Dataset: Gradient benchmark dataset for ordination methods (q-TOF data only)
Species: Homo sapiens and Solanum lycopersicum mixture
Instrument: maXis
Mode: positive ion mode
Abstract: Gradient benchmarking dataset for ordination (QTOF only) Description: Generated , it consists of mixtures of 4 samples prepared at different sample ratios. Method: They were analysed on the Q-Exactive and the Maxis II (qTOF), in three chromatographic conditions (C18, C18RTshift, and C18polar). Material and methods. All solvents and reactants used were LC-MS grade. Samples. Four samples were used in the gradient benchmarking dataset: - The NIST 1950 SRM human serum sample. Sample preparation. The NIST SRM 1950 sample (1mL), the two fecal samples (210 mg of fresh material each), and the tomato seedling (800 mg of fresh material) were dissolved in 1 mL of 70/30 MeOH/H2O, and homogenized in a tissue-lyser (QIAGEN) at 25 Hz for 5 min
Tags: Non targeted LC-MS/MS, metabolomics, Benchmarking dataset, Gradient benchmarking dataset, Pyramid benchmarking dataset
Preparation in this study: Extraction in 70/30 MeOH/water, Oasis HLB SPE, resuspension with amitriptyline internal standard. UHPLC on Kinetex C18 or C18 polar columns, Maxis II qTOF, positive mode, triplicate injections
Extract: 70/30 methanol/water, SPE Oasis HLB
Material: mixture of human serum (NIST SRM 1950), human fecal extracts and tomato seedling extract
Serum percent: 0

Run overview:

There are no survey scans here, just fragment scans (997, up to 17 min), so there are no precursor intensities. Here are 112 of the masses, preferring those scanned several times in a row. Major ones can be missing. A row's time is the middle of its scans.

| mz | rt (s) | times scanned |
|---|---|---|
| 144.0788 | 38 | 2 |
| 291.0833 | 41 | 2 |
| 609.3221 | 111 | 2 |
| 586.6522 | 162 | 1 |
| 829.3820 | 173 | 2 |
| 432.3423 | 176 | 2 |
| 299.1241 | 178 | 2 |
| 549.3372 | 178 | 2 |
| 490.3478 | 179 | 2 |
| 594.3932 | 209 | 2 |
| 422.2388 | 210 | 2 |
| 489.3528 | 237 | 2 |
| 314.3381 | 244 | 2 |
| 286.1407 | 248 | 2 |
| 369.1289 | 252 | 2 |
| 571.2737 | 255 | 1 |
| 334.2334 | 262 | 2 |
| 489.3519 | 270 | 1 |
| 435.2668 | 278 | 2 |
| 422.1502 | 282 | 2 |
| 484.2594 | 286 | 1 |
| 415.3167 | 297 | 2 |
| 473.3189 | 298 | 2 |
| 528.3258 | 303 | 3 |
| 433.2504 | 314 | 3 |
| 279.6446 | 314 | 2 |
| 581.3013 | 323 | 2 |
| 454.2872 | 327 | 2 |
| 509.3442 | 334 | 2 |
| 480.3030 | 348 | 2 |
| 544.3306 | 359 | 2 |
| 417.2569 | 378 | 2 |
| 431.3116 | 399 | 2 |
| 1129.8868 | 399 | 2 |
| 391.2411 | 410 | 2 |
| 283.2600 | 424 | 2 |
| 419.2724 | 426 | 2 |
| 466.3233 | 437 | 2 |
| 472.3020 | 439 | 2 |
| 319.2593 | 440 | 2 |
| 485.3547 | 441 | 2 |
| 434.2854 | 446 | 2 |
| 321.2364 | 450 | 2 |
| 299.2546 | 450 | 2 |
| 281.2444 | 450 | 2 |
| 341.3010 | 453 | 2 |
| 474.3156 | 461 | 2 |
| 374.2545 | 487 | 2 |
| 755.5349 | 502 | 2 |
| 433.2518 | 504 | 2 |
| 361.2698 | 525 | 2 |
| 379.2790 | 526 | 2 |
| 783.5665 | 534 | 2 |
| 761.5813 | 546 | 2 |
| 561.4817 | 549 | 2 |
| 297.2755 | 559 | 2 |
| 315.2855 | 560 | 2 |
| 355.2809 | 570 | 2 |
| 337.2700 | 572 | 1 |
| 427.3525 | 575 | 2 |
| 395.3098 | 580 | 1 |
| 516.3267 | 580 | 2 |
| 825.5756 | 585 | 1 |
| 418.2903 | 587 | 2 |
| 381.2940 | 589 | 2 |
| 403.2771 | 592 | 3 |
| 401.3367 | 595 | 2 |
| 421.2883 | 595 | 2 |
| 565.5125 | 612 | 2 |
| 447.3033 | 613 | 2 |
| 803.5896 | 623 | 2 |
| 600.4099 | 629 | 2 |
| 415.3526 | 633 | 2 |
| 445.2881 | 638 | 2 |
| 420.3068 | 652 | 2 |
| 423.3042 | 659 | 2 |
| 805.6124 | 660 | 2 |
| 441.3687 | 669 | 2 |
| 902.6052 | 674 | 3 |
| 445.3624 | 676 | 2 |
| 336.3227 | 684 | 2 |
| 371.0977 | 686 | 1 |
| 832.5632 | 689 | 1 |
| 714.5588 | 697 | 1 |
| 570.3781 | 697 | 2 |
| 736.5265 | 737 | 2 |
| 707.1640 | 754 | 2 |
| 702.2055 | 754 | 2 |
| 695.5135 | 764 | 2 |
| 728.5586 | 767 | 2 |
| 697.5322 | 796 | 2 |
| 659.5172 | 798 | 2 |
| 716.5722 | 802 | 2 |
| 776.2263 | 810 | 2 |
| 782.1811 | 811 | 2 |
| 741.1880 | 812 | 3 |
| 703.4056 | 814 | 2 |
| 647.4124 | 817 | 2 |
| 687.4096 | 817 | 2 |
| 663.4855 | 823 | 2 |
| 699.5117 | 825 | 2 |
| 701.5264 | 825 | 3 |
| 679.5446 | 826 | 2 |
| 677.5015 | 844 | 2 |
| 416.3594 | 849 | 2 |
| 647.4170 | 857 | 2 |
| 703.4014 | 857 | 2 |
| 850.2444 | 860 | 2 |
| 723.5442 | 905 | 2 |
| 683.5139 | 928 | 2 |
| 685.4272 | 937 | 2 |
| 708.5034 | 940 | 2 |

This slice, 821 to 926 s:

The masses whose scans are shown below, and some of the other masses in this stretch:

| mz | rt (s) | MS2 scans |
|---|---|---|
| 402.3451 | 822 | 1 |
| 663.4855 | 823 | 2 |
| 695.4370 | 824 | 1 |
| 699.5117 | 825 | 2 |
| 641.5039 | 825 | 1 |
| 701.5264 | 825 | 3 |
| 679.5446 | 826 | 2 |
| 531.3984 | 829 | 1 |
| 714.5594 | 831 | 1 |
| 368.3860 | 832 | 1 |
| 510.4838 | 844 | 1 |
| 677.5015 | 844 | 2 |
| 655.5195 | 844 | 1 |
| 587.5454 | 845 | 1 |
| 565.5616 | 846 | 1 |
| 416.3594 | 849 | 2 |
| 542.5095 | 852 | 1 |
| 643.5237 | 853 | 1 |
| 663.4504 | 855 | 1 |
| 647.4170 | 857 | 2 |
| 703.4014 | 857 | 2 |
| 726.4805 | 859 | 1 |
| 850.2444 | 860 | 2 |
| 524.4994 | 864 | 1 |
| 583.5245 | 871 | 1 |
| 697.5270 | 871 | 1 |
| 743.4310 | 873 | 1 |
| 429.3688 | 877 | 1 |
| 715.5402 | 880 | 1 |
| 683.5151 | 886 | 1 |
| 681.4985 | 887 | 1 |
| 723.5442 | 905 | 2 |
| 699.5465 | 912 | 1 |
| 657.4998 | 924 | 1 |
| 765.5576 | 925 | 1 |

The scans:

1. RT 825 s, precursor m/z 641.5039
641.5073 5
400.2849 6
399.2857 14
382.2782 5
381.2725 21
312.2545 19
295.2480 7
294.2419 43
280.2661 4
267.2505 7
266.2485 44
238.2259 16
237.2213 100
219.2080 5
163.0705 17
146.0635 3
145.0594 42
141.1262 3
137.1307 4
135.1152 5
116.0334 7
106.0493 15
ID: Likely formula C36H68N2O7 ([M+H]+, ion C36H69N2O7+). Estimated probability 0.99. Class: Carboxylic acids and derivatives.
Peak assignments:
  m/z 641.5073 C36H69N2O7+ precursor
  m/z 399.2857 C21H39N2O5+
  m/z 381.2725 C21H37N2O4+
  m/z 312.2545 C18H34NO3+
  m/z 294.2419 C18H32NO2+
  m/z 266.2485 C17H32NO+
  m/z 237.2213 C16H29O+
  m/z 163.0705 C5H11N2O4+
  m/z 145.0594 C5H9N2O3+
  m/z 135.1152 C10H15+
  m/z 116.0334 C4H6NO3+
  m/z 106.0493 C3H8NO3+
Chance of each structure for C36H68N2O7 [M+H]+:
  Topostin D (D640), CCCCCCCCCCCCCC(CC(=O)NCC(=O)NC(CO)C(=O)O)OC(=O)CCCCCCCCCCCC(C)C (21%)
  CC(C)CCCCCCCCCCCC(=O)OC(CCCCCCCCCCC(C)C)CC(=O)NCC(=O)NC(CO)C(=O)O (20%)
  NAGlySer 15:0/16:0, CCCCCCCCCCCCCCC(=O)OC(CCCCCCCC)CCCCCCC(=O)NCC(=O)NC(CO)C(=O)O (13%)
  something else (46%)

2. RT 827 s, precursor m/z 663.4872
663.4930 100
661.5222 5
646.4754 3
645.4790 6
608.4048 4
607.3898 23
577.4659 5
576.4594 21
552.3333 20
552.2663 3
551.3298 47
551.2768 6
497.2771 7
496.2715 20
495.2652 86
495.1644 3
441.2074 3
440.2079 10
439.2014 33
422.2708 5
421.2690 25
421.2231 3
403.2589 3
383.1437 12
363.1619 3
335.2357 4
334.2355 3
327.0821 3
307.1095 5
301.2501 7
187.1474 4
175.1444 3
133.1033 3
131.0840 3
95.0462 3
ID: Appears at about the same time as scan 1, and together they fit one molecule, C36H68N2O7, as [M+H]+ there and [M+Na]+ here. So this ion is probably C36H68N2NaO7+.

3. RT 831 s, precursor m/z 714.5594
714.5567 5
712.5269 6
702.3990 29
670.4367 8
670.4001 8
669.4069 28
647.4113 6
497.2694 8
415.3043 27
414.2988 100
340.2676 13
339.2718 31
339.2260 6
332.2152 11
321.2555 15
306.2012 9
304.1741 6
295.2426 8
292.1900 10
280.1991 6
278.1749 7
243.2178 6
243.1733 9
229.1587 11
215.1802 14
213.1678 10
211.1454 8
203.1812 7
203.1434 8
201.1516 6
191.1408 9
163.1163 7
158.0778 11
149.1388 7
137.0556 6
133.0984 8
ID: Best ion formula, uncertain: C40H76NO9+. This scan alone may not settle the call. Estimated probability 0.73.
Peak assignments:
  m/z 714.5567 C40H76NO9+ precursor
  m/z 339.2718 C24H35O+
  m/z 321.2555 C24H33+
  m/z 304.1741 C14H26NO6+
  m/z 295.2426 C22H31+
  m/z 292.1900 C17H26NO3+
  m/z 278.1749 C16H24NO3+
  m/z 243.1733 C17H23O+
  m/z 229.1587 C16H21O+
  m/z 215.1802 C16H23+
  m/z 203.1812 C15H23+
  m/z 203.1434 C14H19O+
  m/z 191.1408 C13H19O+

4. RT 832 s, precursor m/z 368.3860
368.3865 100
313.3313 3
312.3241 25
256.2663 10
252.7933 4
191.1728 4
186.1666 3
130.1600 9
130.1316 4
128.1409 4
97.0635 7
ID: Likely formula C24H49NO ([M+H]+, ion C24H50NO+). Estimated probability 0.94. Class: Fatty Acyls.
Peak assignments:
  m/z 368.3865 C24H50NO+ precursor
  m/z 312.3241 C20H42NO+ (C4H8 lost)
  m/z 256.2663 C16H34NO+ (C8H16 lost)
  m/z 130.1600 C8H20N+
  m/z 97.0635 C6H9O+

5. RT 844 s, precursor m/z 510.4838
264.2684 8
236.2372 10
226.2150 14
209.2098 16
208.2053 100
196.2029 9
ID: Likely formula C32H63NO3 ([M+H]+, ion C32H64NO3+). Estimated probability 0.97. Class: Sphingolipids.
Peak assignments:
  m/z 264.2684 C18H34N+
  m/z 236.2372 C16H30N+
  m/z 226.2150 C14H28NO+
  m/z 208.2053 C14H26N+

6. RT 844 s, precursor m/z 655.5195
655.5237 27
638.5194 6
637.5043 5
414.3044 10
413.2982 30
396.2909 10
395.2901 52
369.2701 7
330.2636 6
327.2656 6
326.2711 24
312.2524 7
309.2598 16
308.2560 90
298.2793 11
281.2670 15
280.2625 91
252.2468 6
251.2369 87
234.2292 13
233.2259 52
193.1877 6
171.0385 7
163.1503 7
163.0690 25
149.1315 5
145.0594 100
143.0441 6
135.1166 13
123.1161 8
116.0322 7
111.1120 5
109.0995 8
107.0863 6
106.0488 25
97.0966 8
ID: Tentatively CC(C)CCCCCCCCCCCC(=O)OC(CCCCCCCCCCCC(C)C)CC(=O)NCC(=O)NC(CO)C(=O)O or a related isomer (C37H70N2O7, [M+H]+). Estimated probability 0.52. Class: Carboxylic acids and derivatives.
Peak assignments:
  m/z 655.5237 C37H71N2O7+ precursor
  m/z 413.2982 C22H41N2O5+
  m/z 395.2901 C22H39N2O4+
  m/z 369.2701 C20H37N2O4+
  m/z 330.2636 C18H36NO4+
  m/z 312.2524 C18H34NO3+
  m/z 308.2560 C19H34NO2+
  m/z 280.2625 C18H34NO+
  m/z 251.2369 C17H31O+
  m/z 233.2259 C17H29+
  m/z 171.0385 C6H7N2O4+
  m/z 149.1315 C11H17+
  m/z 145.0594 C5H9N2O3+
  m/z 143.0441 C5H7N2O3+
  m/z 135.1166 C10H15+
  m/z 123.1161 C9H15+
  m/z 116.0322 C4H6NO3+
  m/z 109.0995 C8H13+
  m/z 107.0863 C8H11+
  m/z 106.0488 C3H8NO3+
Chance of each structure for C37H70N2O7 [M+H]+:
  CC(C)CCCCCCCCCCCC(=O)OC(CCCCCCCCCCCC(C)C)CC(=O)NCC(=O)NC(CO)C(=O)O (30%)
  NAGlySer 15:0/17:0, CCCCCCCCCCCCCCC(=O)OC(CCCCCCCC)CCCCCCCC(=O)NCC(=O)NC(CO)C(=O)O (5%)
  something else (65%)

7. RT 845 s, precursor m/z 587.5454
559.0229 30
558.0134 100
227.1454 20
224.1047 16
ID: Composition C36H72N2NaO2+; not identified further. This ion alone may not settle the call.

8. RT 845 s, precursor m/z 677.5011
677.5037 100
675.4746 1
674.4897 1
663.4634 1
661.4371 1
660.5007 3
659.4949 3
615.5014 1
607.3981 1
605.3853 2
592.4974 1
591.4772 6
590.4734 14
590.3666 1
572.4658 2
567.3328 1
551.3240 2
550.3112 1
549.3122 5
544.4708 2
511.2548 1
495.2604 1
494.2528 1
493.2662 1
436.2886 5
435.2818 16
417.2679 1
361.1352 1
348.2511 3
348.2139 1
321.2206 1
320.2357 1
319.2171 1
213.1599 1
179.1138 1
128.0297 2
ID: Appears at about the same time as scan 6, and together they fit one molecule, C37H70N2O7, as [M+H]+ there and [M+Na]+ here. Tentatively CC(C)CCCCCCCCCCCC(=O)OC(CCCCCCCCCCCC(C)C)CC(=O)NCC(=O)NC(CO)C(=O)O or a related isomer (C37H70N2O7, [M+Na]+). Estimated probability 0.51. Class: Carboxylic acids and derivatives. This scan alone may not settle the call.
Peak assignments:
  m/z 677.5037 C37H70N2NaO7+ precursor
  m/z 659.4949 C37H68N2NaO6+ (H2O lost)
  m/z 435.2818 C22H40N2NaO5+
  m/z 179.1138 C8H16N2NaO+
Chance of each structure for C37H70N2O7 [M+Na]+:
  CC(C)CCCCCCCCCCCC(=O)OC(CCCCCCCCCCCC(C)C)CC(=O)NCC(=O)NC(CO)C(=O)O (39%)
  NAGlySer 15:0/17:0, CCCCCCCCCCCCCCC(=O)OC(CCCCCCCC)CCCCCCCC(=O)NCC(=O)NC(CO)C(=O)O (6%)
  CCCC(C)CCCCCCCCCC(CC(=O)NCC(=O)NC(CO)C(=O)O)OC(=O)CCCCCCCCCCCC(C)C (4%)
  something else (51%)

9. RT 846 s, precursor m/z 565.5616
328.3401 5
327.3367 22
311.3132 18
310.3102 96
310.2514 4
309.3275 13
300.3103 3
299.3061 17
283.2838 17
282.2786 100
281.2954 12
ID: Tentatively N-[2-(hexadecanoylamino)ethyl]octadecanamide, CCCCCCCCCCCCCCCCCC(=O)NCCNC(=O)CCCCCCCCCCCCCCC or a related isomer (C36H72N2O2, [M+H]+). Estimated probability 0.52. Class: Fatty Acyls.
Peak assignments:
  m/z 327.3367 C20H43N2O+
  m/z 310.3102 C20H40NO+
  m/z 309.3275 C20H41N2+
  m/z 299.3061 C18H39N2O+
  m/z 282.2786 C18H36NO+
  m/z 281.2954 C18H37N2+
Chance of each structure for C36H72N2O2 [M+H]+:
  N-[2-(hexadecanoylamino)ethyl]octadecanamide, CCCCCCCCCCCCCCCCCC(=O)NCCNC(=O)CCCCCCCCCCCCCCC (43%)
  something else (57%)

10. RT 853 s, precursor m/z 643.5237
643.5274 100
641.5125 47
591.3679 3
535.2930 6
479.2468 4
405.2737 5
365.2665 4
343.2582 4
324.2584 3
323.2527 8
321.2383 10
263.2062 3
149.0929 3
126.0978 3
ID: Best ion formula, uncertain: C39H72NaO5+.

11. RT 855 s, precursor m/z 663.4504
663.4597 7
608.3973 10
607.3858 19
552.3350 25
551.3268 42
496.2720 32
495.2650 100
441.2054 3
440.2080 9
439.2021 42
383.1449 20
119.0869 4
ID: [M+H]+ of C42H63O4P, probably Tris(2,4-di-tert-butylphenyl)phosphate, CC(C)(C)c1ccc(OP(=O)(Oc2ccc(C(C)(C)C)cc2C(C)(C)C)Oc2ccc(C(C)(C)C)cc2C(C)(C)C)c(C(C)(C)C)c1. Estimated probability 0.84. Class: Organic phosphoric acids and derivatives.
Peak assignments:
  m/z 663.4597 C42H64O4P+ precursor
  m/z 607.3858 C38H56O4P+ (C4H8 lost)
  m/z 551.3268 C34H48O4P+ (C8H16 lost)
  m/z 495.2650 C30H40O4P+ (C12H24 lost)
  m/z 439.2021 C26H32O4P+
  m/z 383.1449 C22H24O4P+
Chance of each structure for C42H63O4P [M+H]+:
  Tris(2,4-di-tert-butylphenyl)phosphate, CC(C)(C)c1ccc(OP(=O)(Oc2ccc(C(C)(C)C)cc2C(C)(C)C)Oc2ccc(C(C)(C)C)cc2C(C)(C)C)c(C(C)(C)C)c1 (84%)
  something else (16%)

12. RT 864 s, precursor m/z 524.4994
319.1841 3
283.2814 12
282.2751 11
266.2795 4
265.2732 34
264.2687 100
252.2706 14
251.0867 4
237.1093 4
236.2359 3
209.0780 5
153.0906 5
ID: Likely formula C33H65NO3 ([M+H]+, ion C33H66NO3+). Estimated probability 0.98. Class: Sphingolipids.
Peak assignments:
  m/z 264.2687 C18H34N+
  m/z 252.2706 C17H34N+
  m/z 153.0906 C9H13O2+

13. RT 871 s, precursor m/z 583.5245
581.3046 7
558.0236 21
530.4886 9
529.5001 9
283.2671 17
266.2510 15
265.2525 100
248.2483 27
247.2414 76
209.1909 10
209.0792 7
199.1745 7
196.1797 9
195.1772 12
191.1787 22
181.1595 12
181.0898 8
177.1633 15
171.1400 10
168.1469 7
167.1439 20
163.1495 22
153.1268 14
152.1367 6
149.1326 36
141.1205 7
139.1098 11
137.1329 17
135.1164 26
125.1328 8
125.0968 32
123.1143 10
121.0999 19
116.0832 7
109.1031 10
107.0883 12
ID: Tentatively 12-(12-hydroxyoctadecanoyloxy)octadecanoic acid, CCCCCCC(O)CCCCCCCCCCC(=O)OC(CCCCCC)CCCCCCCCCCC(=O)O or a related isomer (C36H70O5, [M+H]+). Estimated probability 0.50.
Peak assignments:
  m/z 529.5001 C36H65O2+ (3 H2O lost)
  m/z 265.2525 C18H33O+
  m/z 247.2414 C18H31+
  m/z 209.1909 C14H25O+
  m/z 191.1787 C14H23+
  m/z 181.1595 C12H21O+
  m/z 177.1633 C13H21+
  m/z 167.1439 C11H19O+
  m/z 163.1495 C12H19+
  m/z 153.1268 C10H17O+
  m/z 149.1326 C11H17+
  m/z 139.1098 C9H15O+
  m/z 137.1329 C10H17+
  m/z 135.1164 C10H15+
  m/z 125.1328 C9H17+
  m/z 125.0968 C8H13O+
  m/z 121.0999 C9H13+
Chance of each structure for C36H70O5 [M+H]+:
  12-(12-hydroxyoctadecanoyloxy)octadecanoic acid, CCCCCCC(O)CCCCCCCCCCC(=O)OC(CCCCCC)CCCCCCCCCCC(=O)O (14%)
  12-(7-hydroxyoctadecanoyloxy)octadecanoic acid, CCCCCCCCCCCC(O)CCCCCC(=O)OC(CCCCCC)CCCCCCCCCCC(=O)O (9%)
  18-(18-hydroxyoctadecanoyloxy)octadecanoic acid, O=C(O)CCCCCCCCCCCCCCCCCOC(=O)CCCCCCCCCCCCCCCCCO (6%)
  4-(12-hydroxyoctadecanoyloxy)octadecanoic acid, CCCCCCCCCCCCCCC(CCC(=O)O)OC(=O)CCCCCCCCCCC(O)CCCCCC (4%)
  12-hydroxyoctadecanoyl 12-hydroxyoctadecanoate, CCCCCCC(O)CCCCCCCCCCC(=O)OC(=O)CCCCCCCCCCC(O)CCCCCC (4%)
  something else (63%)

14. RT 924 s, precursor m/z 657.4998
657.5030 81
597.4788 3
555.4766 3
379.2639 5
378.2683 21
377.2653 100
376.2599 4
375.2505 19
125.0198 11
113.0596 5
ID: Best ion formula, uncertain: C39H70NaO6+.
Peak assignments:
  m/z 657.5030 C39H70NaO6+ precursor
  m/z 125.0198 C4H6NaO3+
  m/z 113.0596 C6H9O2+

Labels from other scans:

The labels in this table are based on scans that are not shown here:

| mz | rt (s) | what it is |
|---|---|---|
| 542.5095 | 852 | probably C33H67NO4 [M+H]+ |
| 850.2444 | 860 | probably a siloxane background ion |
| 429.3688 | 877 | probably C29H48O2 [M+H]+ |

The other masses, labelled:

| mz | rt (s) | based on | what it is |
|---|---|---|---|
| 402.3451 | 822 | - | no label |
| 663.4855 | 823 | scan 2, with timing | probably [M+Na]+ of the molecule that gives 641.5039 (C36H68N2O7) |
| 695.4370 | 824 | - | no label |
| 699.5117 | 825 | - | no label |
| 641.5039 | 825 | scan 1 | probably C36H68N2O7 [M+H]+ |
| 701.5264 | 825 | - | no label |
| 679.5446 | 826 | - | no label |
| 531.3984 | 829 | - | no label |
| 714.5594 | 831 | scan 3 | tentatively C40H76NO9+ |
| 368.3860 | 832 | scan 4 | probably C24H49NO [M+H]+ |
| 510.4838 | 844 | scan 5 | probably C32H63NO3 [M+H]+ |
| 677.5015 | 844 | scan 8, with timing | probably [M+Na]+ of the molecule that gives 655.5195 (C37H70N2O7) |
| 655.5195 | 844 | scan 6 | tentatively CC(C)CCCCCCCCCCCC(=O)OC(CCCCCCCCCCCC(C)C)CC(=O)NCC(=O)NC(CO)C(=O)O or an isomer, C37H70N2O7 [M+H]+ |
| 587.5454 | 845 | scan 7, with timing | probably [M+Na]+ of the molecule that gives 565.5616 (tentatively N-[2-(hexadecanoylamino)ethyl]octadecanamide or an isomer), usually a lab contaminant |
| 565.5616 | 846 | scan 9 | tentatively N-[2-(hexadecanoylamino)ethyl]octadecanamide or an isomer, C36H72N2O2 [M+H]+, usually a lab contaminant |
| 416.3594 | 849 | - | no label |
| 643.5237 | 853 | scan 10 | tentatively C39H72NaO5+ |
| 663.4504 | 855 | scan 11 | likely Tris(2,4-di-tert-butylphenyl)phosphate, C42H63O4P [M+H]+, usually a lab contaminant |
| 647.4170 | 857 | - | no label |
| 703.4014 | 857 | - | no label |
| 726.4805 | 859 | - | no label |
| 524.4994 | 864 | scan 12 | probably C33H65NO3 [M+H]+ |
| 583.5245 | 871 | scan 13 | tentatively 12-(12-hydroxyoctadecanoyloxy)octadecanoic acid or an isomer, C36H70O5 [M+H]+, usually a lab contaminant |
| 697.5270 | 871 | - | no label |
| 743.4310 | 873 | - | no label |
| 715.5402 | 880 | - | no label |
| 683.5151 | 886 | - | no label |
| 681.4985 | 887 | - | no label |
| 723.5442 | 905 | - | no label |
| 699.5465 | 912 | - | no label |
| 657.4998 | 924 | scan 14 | tentatively C39H70NaO6+ |
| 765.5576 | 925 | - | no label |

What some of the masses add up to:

- At 825 s, 2 masses probably come from one molecule, C36H68N2O7: 641.5039 [M+H]+ and 663.4855 [M+Na]+.
- At 844 s, 2 masses probably come from one molecule, tentatively CC(C)CCCCCCCCCCCC(=O)OC(CCCCCCCCCCCC(C)C)CC(=O)NCC(=O)NC(CO)C(=O)O or an isomer (C37H70N2O7): 655.5195 [M+H]+ and 677.5015 [M+Na]+.
- At 846 s, 2 masses probably come from one molecule, tentatively N-[2-(hexadecanoylamino)ethyl]octadecanamide or an isomer (C36H72N2O2), usually a lab contaminant: 565.5616 [M+H]+ and 587.5454 [M+Na]+.